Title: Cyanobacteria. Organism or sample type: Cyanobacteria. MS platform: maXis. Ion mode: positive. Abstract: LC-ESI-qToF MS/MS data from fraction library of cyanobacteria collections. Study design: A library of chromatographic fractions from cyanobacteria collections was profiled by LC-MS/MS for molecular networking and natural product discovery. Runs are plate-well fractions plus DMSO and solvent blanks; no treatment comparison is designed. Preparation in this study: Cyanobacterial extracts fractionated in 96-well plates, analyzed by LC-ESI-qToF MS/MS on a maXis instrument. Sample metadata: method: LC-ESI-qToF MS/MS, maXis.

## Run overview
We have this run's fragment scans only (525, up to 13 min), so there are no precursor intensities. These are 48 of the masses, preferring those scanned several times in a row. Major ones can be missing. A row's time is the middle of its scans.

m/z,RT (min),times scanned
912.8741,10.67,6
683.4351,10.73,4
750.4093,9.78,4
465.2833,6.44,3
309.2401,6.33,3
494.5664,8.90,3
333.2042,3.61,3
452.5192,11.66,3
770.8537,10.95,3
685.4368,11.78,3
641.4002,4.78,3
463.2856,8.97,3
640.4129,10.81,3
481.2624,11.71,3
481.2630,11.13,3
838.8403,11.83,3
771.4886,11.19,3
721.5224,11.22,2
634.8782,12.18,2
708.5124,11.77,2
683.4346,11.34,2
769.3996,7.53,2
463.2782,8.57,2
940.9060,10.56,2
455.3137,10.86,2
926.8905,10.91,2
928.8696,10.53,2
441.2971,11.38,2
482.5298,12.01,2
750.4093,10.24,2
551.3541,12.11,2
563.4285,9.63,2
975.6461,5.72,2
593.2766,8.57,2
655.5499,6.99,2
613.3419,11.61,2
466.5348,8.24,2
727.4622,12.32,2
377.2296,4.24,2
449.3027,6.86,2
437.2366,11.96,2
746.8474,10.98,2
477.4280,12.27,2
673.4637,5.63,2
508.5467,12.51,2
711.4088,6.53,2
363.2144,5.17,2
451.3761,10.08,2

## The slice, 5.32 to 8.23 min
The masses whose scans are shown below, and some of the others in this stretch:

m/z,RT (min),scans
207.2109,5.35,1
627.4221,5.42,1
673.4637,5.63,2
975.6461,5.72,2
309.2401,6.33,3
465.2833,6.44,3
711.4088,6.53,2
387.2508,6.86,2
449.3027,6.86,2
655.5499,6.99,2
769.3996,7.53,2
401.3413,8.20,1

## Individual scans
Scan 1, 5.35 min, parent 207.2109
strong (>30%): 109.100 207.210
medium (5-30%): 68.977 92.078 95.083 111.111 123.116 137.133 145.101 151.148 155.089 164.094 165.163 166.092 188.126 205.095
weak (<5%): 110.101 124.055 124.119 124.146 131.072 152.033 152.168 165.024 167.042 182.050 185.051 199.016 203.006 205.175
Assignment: Tentative composition C15H27+.

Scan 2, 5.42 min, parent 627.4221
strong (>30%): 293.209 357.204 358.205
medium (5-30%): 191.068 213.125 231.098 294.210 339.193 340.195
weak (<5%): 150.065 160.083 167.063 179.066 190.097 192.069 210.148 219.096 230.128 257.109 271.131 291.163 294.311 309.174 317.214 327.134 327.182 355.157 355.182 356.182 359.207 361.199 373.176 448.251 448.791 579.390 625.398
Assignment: Tentative composition C36H60NaO7+.
Assigned peaks: 191.068 = C9H12NaO3+ | 231.098 = C12H16NaO3+

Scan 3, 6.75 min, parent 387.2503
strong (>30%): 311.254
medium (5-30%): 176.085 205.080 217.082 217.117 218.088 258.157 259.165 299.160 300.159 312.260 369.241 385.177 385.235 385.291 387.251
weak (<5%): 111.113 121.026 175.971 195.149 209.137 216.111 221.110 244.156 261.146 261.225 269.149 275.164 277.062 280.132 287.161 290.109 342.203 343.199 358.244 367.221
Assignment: Tentative composition C22H36NaO4+.

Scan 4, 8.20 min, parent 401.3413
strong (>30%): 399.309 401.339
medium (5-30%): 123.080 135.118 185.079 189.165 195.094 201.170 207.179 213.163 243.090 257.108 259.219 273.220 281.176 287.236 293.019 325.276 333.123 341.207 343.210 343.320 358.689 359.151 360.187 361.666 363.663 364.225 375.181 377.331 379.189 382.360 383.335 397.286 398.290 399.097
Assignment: Tentative composition C27H45O2+.

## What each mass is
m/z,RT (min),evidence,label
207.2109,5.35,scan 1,tentatively C15H27+
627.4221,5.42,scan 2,tentatively C36H60NaO7+
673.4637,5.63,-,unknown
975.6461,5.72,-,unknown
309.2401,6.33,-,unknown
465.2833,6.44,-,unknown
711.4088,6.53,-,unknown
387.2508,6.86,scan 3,tentatively C22H36NaO4+
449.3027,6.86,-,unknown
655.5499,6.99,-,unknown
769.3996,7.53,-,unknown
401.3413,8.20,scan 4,tentatively C27H45O2+